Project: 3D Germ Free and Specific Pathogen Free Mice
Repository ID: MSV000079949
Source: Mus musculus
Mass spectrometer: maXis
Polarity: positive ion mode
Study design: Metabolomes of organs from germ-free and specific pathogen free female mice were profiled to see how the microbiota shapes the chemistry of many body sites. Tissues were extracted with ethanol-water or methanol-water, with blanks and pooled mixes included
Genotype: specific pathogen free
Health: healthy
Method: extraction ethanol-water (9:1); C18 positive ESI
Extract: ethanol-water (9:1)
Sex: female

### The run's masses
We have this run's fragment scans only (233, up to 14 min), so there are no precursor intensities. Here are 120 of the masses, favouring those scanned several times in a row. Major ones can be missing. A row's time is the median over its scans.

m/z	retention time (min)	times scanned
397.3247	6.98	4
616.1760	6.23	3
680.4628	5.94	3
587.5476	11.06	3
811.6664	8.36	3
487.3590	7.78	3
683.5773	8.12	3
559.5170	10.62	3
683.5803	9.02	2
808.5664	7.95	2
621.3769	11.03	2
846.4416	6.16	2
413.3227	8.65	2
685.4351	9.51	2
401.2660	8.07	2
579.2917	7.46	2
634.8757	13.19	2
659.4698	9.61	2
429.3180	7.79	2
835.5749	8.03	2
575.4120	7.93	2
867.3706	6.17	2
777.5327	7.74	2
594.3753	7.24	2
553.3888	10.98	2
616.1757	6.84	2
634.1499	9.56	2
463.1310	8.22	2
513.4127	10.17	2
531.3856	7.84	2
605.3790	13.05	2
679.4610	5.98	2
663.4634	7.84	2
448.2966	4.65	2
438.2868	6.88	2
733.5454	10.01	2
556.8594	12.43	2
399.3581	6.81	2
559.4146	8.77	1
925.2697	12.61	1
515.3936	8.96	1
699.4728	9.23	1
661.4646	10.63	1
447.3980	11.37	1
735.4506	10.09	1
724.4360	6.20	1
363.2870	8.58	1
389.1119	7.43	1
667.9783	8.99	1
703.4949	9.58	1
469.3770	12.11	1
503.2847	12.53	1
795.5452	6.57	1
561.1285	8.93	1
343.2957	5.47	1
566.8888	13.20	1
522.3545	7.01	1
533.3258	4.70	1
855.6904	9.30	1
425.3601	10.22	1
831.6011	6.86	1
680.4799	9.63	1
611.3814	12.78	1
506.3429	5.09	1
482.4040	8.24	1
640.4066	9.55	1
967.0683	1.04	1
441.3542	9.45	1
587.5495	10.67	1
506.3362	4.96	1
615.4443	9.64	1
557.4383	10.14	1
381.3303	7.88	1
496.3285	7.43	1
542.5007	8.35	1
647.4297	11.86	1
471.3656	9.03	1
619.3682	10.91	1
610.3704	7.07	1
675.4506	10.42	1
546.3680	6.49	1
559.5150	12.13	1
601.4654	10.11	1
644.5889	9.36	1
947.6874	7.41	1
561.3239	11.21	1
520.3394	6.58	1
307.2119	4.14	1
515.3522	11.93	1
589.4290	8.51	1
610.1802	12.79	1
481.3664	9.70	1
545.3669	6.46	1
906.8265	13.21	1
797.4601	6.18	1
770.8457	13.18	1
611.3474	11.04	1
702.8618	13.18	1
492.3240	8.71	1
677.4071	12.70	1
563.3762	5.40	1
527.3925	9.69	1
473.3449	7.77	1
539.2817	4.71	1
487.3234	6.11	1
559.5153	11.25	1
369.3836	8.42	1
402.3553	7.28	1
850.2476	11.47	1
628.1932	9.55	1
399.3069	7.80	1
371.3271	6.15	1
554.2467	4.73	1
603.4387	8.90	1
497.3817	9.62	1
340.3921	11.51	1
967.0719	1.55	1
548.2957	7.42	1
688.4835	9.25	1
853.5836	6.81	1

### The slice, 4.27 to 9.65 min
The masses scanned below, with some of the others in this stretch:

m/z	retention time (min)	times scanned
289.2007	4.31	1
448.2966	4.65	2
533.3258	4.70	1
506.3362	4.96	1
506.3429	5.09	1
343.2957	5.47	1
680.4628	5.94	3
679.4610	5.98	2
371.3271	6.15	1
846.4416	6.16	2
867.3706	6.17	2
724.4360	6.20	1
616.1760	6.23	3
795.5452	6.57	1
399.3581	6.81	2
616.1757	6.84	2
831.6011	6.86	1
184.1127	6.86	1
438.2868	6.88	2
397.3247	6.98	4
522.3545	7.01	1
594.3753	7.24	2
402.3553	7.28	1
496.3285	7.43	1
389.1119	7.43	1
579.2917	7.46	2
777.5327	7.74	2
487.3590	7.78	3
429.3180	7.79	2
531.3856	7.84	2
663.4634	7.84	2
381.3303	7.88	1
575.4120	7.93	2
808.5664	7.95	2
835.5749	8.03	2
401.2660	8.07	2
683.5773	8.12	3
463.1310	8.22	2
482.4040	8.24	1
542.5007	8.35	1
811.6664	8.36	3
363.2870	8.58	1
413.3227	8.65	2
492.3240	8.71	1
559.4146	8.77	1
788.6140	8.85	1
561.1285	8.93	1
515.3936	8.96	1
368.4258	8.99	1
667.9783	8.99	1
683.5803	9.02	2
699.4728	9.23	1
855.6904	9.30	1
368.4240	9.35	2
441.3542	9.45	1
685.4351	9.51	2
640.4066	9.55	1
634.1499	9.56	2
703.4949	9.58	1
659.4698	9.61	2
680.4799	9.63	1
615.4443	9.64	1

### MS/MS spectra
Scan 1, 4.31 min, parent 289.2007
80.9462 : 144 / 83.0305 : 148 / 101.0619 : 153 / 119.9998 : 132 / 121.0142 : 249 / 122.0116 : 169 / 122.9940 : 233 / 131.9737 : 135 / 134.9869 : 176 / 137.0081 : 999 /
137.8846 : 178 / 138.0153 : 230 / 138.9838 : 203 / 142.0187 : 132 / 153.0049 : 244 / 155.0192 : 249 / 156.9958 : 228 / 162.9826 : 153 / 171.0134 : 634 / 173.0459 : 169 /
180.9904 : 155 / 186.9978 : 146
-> Formula: undetermined. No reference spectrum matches.

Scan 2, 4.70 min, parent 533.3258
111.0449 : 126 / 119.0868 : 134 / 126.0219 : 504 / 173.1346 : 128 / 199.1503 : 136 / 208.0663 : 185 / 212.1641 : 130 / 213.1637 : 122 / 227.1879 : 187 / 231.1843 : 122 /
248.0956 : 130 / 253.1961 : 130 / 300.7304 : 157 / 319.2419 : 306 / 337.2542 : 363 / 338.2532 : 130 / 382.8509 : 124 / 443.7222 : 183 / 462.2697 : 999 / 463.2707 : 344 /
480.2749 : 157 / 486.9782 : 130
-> [M+NH4]+ of C26H45NO7S; a weak lead is Taurocholic acid, CC(CCC(=O)NCCS(=O)(=O)O)C1CCC2C3C(O)CC4CC(O)CCC4(C)C3CC(O)C12C or something close to it.
Ranked candidates for C26H45NO7S [M+NH4]+: Taurocholic acid, CC(CCC(=O)NCCS(=O)(=O)O)C1CCC2C3C(O)CC4CC(O)CCC4(C)C3CC(O)C12C, p=0.18; CC(CCC(=O)NCCS(=O)(=O)O)C1CCC2C3(O)CCC4CC(O)CCC4(C)C3CC(O)C12C, p=0.09; CC(CCC(=O)NCCS(=O)(=O)O)C1CCC2C3CC(O)C4CC(O)CCC4(C)C3CC(O)C12C, p=0.05; none of these, p=0.68
Peak assignments: 111.0449: C6H7O2+; 126.0219: C2H8NO3S+; 199.1503: C12H23S+; 208.0663: C10H12N2OS+•; 212.1641: C12H22NO2+; 213.1637: C16H21+; 231.1843: C15H23N2+; 248.0956: C10H18NO4S+; 253.1961: C19H25+; 462.2697: C26H40NO4S+; 480.2749: C26H42NO5S+ (loss of 2 H2O + NH3)

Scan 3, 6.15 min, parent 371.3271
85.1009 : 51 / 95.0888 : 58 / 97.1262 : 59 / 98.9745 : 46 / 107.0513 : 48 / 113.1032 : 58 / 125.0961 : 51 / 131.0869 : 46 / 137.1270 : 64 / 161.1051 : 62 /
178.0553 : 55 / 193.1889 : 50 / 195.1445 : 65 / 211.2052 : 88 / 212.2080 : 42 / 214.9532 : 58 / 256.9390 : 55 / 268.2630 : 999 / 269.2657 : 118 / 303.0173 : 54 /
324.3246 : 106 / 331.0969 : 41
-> Ion formula C21H43N2O3+; adduct and structure open.
Peak assignments: 85.1009: C6H13+; 125.0961: C8H13O+; 211.2052: C14H27O+; 268.2630: C17H34NO+

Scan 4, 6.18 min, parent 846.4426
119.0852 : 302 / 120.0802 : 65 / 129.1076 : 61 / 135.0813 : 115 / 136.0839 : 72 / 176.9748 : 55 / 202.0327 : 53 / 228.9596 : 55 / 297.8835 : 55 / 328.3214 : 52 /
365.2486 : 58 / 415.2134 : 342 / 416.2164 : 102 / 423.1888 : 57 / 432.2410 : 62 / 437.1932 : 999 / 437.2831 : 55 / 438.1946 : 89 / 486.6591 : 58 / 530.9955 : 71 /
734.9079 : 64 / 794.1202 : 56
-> Ion formula probably C48H64NO12+. Another ion of the same compound would help confirm this.
Peak assignments: 119.0852: C9H11+; 120.0802: C8H10N+; 135.0813: C9H11O+; 328.3214: C20H42NO2+; 365.2486: C25H33O2+; 415.2134: C24H31O6+; 437.1932: C26H29O6+; 437.2831: C32H37O+

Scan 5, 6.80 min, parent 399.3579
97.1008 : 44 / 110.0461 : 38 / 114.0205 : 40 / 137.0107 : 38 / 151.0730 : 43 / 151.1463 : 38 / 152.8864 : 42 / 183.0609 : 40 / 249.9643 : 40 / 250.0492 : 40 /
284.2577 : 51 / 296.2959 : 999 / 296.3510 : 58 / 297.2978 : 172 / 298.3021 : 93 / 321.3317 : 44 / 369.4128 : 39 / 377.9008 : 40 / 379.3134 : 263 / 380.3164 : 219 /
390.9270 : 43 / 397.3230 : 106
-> C23H47N2O3+; most likely C23H46N2O3 as [M+H]+. No structure assigned.
Ranked candidates for C23H46N2O3 [M+H]+: pendecamaine, CCCCCCCCCCCCCCCC(=O)NCCC[N+](C)(C)CC(=O)[O-], p=0.47; none of these, p=0.53
Peak assignments: 97.1008: C7H13+; 284.2577: C17H34NO2+; 296.2959: C19H38NO+

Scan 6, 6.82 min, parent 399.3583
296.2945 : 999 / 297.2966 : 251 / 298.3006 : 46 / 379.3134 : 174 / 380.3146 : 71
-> Likely pendecamaine, CCCCCCCCCCCCCCCC(=O)NCCC[N+](C)(C)CC(=O)[O-] or a close isomer (C23H46N2O3, [M+H]+).
Peak assignments: 296.2945: C19H38NO+

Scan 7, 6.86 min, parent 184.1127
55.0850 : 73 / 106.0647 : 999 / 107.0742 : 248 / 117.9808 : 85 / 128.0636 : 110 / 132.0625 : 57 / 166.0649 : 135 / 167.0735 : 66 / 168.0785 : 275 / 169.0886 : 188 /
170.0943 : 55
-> Small ions: 106.0647 C7H8N+. Formula candidates: C13H14N+ 0.70. Top candidate: [M+H]+ of C13H13N. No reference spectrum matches.

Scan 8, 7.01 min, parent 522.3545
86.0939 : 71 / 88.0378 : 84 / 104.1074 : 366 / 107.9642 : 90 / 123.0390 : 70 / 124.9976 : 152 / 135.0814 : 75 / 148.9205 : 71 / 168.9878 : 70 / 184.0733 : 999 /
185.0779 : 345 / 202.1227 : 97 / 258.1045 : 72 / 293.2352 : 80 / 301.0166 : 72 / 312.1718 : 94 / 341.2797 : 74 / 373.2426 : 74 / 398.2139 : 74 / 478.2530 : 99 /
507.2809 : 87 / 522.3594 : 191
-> Fragments are those of a lysophosphatidylcholine. Mass fits LPC 18:1, C26H52NO7P, as [M+H]+.
Peak assignments: 104.1074: C5H14NO+; 135.0814: C9H11O+; 184.0733: C5H15NO4P+; 202.1227: C13H16NO+; 522.3594: C26H53NO7P+ (precursor)

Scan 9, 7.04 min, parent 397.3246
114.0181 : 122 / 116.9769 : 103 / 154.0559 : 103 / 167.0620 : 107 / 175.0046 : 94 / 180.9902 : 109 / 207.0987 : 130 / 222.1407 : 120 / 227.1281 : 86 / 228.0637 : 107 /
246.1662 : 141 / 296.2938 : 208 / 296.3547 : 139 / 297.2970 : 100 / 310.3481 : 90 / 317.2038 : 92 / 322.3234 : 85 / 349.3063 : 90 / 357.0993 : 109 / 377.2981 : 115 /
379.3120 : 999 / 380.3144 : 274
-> Small ions: 114.0181 C4H4NO3+. Formula candidates: C23H45N2OS+ 0.17. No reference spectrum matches.

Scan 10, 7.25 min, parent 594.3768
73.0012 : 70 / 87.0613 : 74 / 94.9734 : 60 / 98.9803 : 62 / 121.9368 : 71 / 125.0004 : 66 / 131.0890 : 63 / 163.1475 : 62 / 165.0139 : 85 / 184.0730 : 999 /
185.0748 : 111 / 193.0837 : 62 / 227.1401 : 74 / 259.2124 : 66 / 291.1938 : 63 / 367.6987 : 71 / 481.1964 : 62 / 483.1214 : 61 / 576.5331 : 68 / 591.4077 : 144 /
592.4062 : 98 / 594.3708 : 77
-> A weak lead: PC 21:1;O, C29H56NO9P, [M+H]+.
Peak assignments: 125.0004: C2H6O4P+; 163.1475: C12H19+; 184.0730: C5H15NO4P+; 227.1401: C9H24O4P+; 291.1938: C18H27O3+; 594.3708: C29H57NO9P+ (precursor)

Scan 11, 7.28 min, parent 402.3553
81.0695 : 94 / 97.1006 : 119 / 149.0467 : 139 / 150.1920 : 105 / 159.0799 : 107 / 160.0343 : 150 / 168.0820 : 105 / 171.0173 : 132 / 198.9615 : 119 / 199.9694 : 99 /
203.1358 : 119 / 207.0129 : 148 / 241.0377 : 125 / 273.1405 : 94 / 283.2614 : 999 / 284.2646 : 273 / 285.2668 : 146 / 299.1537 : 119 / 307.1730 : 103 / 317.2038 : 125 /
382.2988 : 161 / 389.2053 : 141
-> Small ions: 97.1006 C7H13+, 81.0695 C6H9+. Formula: undetermined. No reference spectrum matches.

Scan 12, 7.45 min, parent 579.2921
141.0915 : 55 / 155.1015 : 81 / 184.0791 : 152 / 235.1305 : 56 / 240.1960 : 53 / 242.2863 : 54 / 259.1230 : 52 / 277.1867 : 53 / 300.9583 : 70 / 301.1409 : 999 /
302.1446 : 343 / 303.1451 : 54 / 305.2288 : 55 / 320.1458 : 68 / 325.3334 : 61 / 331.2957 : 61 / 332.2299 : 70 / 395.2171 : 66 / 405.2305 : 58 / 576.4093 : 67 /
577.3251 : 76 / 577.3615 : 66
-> Ion formula probably C32H44NaO8+.
Peak assignments: 141.0915: C8H13O2+; 235.1305: C12H20NaO3+; 301.1409: C16H22NaO4+; 395.2171: C23H32NaO4+

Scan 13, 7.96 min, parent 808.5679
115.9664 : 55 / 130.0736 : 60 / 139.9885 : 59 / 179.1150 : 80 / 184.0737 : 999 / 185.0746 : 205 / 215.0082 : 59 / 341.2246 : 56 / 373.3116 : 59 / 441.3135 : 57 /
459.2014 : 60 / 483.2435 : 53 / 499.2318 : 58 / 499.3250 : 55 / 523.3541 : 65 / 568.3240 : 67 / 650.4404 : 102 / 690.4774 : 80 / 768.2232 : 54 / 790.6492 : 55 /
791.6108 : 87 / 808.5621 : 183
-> C42H83NO11P+; most likely C42H82NO11P as [M+H]+. No structure assigned.
Ranked candidates: CCCCCCCCCCCCCCCC(=O)OCC(COP(=O)([O-])OCC[N+](C)(C)C)OC(=O)CCCCCCCC1OOC(CCCCCCCC)O1 as [M+H]+, p=0.43; CCCCCCCCCCCCCCCC(=O)OCC(COP(=O)(O)OCC[N+](C)(C)C)OC(=O)CCCCCCCC1OOOC1CCCCCCCC as [M]+, p=0.05; none of these, p=0.52
Peak assignments: 184.0737: C5H15NO4P+; 373.3116: C25H41O2+; 459.2014: C18H36O11P+; 499.2318: C21H40O11P+; 499.3250: C27H47O8+; 568.3240: C26H51NO10P+; 650.4404: C33H65NO9P+; 808.5621: C42H83NO11P+ (precursor)

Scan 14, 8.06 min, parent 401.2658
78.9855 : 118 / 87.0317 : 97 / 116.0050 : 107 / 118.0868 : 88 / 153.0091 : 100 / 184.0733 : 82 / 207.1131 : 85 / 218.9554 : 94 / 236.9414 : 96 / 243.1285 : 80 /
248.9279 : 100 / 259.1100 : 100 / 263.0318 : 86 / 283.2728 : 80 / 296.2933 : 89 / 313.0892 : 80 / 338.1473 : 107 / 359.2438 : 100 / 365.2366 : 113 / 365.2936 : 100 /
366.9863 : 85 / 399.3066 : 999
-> Ion formula probably C23H38NaO4+. Another ion of the same compound would help confirm this. Much of the strong signal is not assigned to this ion.

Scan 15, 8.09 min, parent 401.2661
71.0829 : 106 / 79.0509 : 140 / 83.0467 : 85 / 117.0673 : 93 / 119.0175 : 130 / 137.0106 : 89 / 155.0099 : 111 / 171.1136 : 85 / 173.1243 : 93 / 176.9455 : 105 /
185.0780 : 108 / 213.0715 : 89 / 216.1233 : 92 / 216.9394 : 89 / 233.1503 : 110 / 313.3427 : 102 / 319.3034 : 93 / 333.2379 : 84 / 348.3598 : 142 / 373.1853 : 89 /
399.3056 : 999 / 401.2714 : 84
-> Ion formula probably C23H38NaO4+. Another ion of the same compound would help confirm this. Much of the strong signal is not assigned to this ion.

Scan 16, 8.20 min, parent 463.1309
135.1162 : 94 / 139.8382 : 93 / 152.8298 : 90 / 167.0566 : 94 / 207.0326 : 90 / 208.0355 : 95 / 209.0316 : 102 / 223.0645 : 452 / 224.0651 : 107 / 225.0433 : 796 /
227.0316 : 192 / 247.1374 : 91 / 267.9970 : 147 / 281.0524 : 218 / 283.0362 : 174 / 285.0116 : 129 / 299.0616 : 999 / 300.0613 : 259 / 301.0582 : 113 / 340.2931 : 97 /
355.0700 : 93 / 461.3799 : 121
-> Small ions: 135.1162 C10H15+. Formula: undetermined. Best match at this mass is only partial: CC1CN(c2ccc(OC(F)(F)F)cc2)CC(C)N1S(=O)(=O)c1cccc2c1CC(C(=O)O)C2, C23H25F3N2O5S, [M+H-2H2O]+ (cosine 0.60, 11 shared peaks).

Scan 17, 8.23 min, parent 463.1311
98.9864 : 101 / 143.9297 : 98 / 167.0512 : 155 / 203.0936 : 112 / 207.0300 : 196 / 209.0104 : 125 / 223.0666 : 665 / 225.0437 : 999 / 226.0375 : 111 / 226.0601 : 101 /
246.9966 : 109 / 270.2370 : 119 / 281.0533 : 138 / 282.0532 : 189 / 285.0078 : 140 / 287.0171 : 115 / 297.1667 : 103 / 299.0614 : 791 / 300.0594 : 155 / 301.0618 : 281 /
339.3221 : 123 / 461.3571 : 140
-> Formula: undetermined. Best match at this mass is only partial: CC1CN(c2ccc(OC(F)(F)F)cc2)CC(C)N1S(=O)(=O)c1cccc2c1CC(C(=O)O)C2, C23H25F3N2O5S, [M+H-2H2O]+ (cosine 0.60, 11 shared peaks).

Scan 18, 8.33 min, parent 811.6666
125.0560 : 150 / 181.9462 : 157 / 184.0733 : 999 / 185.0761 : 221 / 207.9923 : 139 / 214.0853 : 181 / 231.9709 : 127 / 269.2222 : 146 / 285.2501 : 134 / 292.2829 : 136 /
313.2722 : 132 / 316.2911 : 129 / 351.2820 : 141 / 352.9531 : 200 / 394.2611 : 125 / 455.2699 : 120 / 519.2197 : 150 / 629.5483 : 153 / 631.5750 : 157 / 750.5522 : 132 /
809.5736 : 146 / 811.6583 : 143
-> [M+H]+ of SM 42:3;O2, C47H91N2O6P (rule-based lipid annotation).
Peak assignments: 184.0733: C5H15NO4P+; 207.9923: C9H5O4P+•; 214.0853: C13H12NO2+; 269.2222: C15H29N2O2+; 313.2722: C19H37O3+

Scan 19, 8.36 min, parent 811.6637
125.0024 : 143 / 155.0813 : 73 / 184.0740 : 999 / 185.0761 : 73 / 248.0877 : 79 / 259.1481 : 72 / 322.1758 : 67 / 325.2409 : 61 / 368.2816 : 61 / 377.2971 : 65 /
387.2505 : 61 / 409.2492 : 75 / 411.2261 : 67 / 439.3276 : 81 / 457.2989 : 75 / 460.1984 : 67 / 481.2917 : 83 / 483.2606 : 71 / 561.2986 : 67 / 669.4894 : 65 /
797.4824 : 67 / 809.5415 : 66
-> SM 42:3;O2, C47H91N2O6P, [M+H]+; sphingomyelin by its class-specific fragments.
Peak assignments: 155.0813: C7H11N2O2+; 184.0740: C5H15NO4P+; 259.1481: C20H19+; 322.1758: C14H29NO5P+; 439.3276: C21H48N2O5P+

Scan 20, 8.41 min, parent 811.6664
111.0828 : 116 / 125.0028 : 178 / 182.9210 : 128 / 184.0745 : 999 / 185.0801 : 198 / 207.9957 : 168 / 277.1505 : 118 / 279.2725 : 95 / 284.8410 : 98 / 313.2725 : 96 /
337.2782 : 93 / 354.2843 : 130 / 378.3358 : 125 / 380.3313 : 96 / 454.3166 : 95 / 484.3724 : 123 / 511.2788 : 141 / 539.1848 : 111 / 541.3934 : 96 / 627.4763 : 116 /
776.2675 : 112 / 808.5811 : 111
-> SM 42:3;O2, C47H91N2O6P, [M+H]+; sphingomyelin by its class-specific fragments.
Peak assignments: 313.2725: C19H37O3+; 378.3358: C24H44NO2+; 380.3313: C27H42N+; 627.4763: C36H68O6P+

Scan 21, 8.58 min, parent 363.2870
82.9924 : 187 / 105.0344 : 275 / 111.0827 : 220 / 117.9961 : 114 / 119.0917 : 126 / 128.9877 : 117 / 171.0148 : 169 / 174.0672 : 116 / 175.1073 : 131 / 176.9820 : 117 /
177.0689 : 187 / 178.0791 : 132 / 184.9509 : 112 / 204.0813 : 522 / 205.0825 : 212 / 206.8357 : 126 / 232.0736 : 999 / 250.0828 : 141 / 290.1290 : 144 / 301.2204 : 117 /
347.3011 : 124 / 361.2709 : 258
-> Formula: undetermined. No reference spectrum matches.

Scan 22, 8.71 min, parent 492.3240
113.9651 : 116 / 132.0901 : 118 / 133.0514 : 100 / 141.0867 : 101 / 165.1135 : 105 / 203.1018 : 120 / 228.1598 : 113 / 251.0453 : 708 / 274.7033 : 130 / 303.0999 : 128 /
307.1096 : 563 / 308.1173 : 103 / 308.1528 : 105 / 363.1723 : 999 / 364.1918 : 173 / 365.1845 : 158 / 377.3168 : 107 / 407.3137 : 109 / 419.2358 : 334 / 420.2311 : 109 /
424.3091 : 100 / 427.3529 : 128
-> Ion formula probably C28H47NO4P+. Another ion of the same compound would help confirm this.
Peak assignments: 251.0453: C12H12O4P+; 307.1096: C16H20O4P+; 308.1173: C16H21O4P+•; 308.1528: C17H25O3P+•; 363.1723: C20H28O4P+; 419.2358: C24H36O4P+ (loss of C4H11N); 420.2311: C23H35NO4P+ (loss of C5H12)

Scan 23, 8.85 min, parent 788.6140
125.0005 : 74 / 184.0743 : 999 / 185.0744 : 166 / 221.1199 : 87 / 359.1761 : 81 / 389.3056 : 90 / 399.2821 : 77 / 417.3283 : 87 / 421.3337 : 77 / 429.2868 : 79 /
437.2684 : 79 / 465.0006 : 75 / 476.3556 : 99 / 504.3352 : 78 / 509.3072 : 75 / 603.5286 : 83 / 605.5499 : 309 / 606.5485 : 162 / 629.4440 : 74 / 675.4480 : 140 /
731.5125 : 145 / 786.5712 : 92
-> Level 3: PC 36:1 | C44H86NO8P | [M+H]+.
Peak assignments: 125.0005: C2H6O4P+; 184.0743: C5H15NO4P+; 359.1761: C21H28O3P+; 389.3056: C25H41O3+; 437.2684: C21H42O7P+; 605.5499: C39H73O4+; 606.5485: C38H72NO4+

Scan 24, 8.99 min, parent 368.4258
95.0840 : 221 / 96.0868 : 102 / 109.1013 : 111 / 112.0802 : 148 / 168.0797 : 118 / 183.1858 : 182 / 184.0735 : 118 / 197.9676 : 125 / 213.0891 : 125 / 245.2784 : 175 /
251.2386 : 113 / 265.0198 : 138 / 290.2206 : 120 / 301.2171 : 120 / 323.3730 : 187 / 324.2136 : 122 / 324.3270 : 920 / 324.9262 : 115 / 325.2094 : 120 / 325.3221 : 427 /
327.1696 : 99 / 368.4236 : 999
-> Ion formula probably C25H54N+. This scan alone may not settle the call. Much of the strong signal is not assigned to this ion.

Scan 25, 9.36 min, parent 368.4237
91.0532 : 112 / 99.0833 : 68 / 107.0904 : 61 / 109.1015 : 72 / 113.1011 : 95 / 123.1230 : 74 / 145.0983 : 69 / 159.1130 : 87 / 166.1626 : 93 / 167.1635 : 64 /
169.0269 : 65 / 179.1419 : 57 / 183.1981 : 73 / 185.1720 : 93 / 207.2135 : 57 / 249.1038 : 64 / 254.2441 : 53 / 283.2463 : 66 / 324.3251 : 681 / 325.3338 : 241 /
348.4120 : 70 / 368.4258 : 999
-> Ion formula probably C25H54N+. This scan alone may not settle the call.

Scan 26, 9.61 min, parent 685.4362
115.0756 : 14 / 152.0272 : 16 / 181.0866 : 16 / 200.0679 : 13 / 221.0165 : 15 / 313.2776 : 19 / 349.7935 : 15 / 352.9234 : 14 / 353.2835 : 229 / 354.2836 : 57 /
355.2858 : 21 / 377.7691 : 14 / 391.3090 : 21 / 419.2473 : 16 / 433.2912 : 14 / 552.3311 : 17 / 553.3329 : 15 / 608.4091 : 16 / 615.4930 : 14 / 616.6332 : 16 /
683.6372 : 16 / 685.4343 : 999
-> Ion formula C42H63NaO4P+; adduct and structure open. Another ion of the same compound would help confirm this.

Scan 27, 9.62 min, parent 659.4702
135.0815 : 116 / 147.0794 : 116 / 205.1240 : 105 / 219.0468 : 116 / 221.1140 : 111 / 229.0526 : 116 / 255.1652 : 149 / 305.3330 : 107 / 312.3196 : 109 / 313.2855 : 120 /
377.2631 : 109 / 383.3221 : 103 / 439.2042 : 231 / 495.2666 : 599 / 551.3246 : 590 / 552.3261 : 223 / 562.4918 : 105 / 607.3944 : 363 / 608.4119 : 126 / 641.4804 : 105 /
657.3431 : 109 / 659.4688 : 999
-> Ion formula probably C34H68NaO10+. Another ion of the same compound would help confirm this. Much of the strong signal is not assigned to this ion.

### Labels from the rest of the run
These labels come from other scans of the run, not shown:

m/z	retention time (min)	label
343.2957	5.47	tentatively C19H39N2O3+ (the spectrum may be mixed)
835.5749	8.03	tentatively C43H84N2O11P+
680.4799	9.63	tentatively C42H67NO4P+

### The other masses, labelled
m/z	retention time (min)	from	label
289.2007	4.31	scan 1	unassigned
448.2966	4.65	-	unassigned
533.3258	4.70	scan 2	tentatively Taurocholic acid or an isomer, C26H45NO7S [M+NH4]+
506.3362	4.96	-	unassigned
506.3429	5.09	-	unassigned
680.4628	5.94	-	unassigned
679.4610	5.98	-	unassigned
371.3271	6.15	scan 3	C21H43N2O3+
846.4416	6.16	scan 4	tentatively C48H64NO12+
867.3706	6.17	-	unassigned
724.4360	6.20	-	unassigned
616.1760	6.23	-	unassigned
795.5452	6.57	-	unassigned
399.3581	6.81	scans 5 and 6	likely pendecamaine or an isomer, C23H46N2O3 [M+H]+, usually a lab contaminant
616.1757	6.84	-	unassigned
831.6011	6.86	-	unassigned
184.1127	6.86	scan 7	unassigned
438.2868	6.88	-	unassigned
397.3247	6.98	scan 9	unassigned
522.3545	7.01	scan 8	LPC 18:1, C26H52NO7P [M+H]+
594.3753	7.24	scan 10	tentatively PC 21:1;O, C29H56NO9P [M+H]+
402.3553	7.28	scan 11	unassigned
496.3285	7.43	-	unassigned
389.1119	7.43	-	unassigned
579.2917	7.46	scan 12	tentatively C32H44NaO8+
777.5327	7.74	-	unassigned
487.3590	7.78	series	likely a PEG-type polymer or detergent, one of a series with steps of C2H4O
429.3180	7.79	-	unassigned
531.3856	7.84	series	likely a PEG-type polymer or detergent, one of a series with steps of C2H4O
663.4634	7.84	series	likely a PEG-type polymer or detergent, one of a series with steps of C2H4O
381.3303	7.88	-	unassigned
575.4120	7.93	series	likely a PEG-type polymer or detergent, one of a series with steps of C2H4O
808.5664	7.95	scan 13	probably C42H82NO11P [M+H]+
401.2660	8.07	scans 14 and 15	tentatively C23H38NaO4+ (the spectrum may be mixed)
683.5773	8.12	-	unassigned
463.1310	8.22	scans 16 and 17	unassigned
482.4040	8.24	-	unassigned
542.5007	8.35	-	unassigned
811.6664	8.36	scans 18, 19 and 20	SM 42:3;O2, C47H91N2O6P [M+H]+
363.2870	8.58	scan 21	unassigned
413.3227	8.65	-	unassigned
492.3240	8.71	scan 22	tentatively C28H47NO4P+
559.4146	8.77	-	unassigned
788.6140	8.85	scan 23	PC 36:1, C44H86NO8P [M+H]+
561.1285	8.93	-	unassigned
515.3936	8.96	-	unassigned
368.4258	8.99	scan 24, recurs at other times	tentatively C25H54N+ (the spectrum may be mixed) (perhaps background, or a peak's tail)
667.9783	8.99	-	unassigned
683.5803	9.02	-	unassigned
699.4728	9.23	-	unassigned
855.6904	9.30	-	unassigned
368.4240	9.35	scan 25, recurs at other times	tentatively C25H54N+ (perhaps background, or a peak's tail)
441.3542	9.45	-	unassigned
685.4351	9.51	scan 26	probably C42H63NaO4P+
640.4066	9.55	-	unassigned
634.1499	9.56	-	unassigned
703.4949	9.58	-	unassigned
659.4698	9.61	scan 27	tentatively C34H68NaO10+ (the spectrum may be mixed)
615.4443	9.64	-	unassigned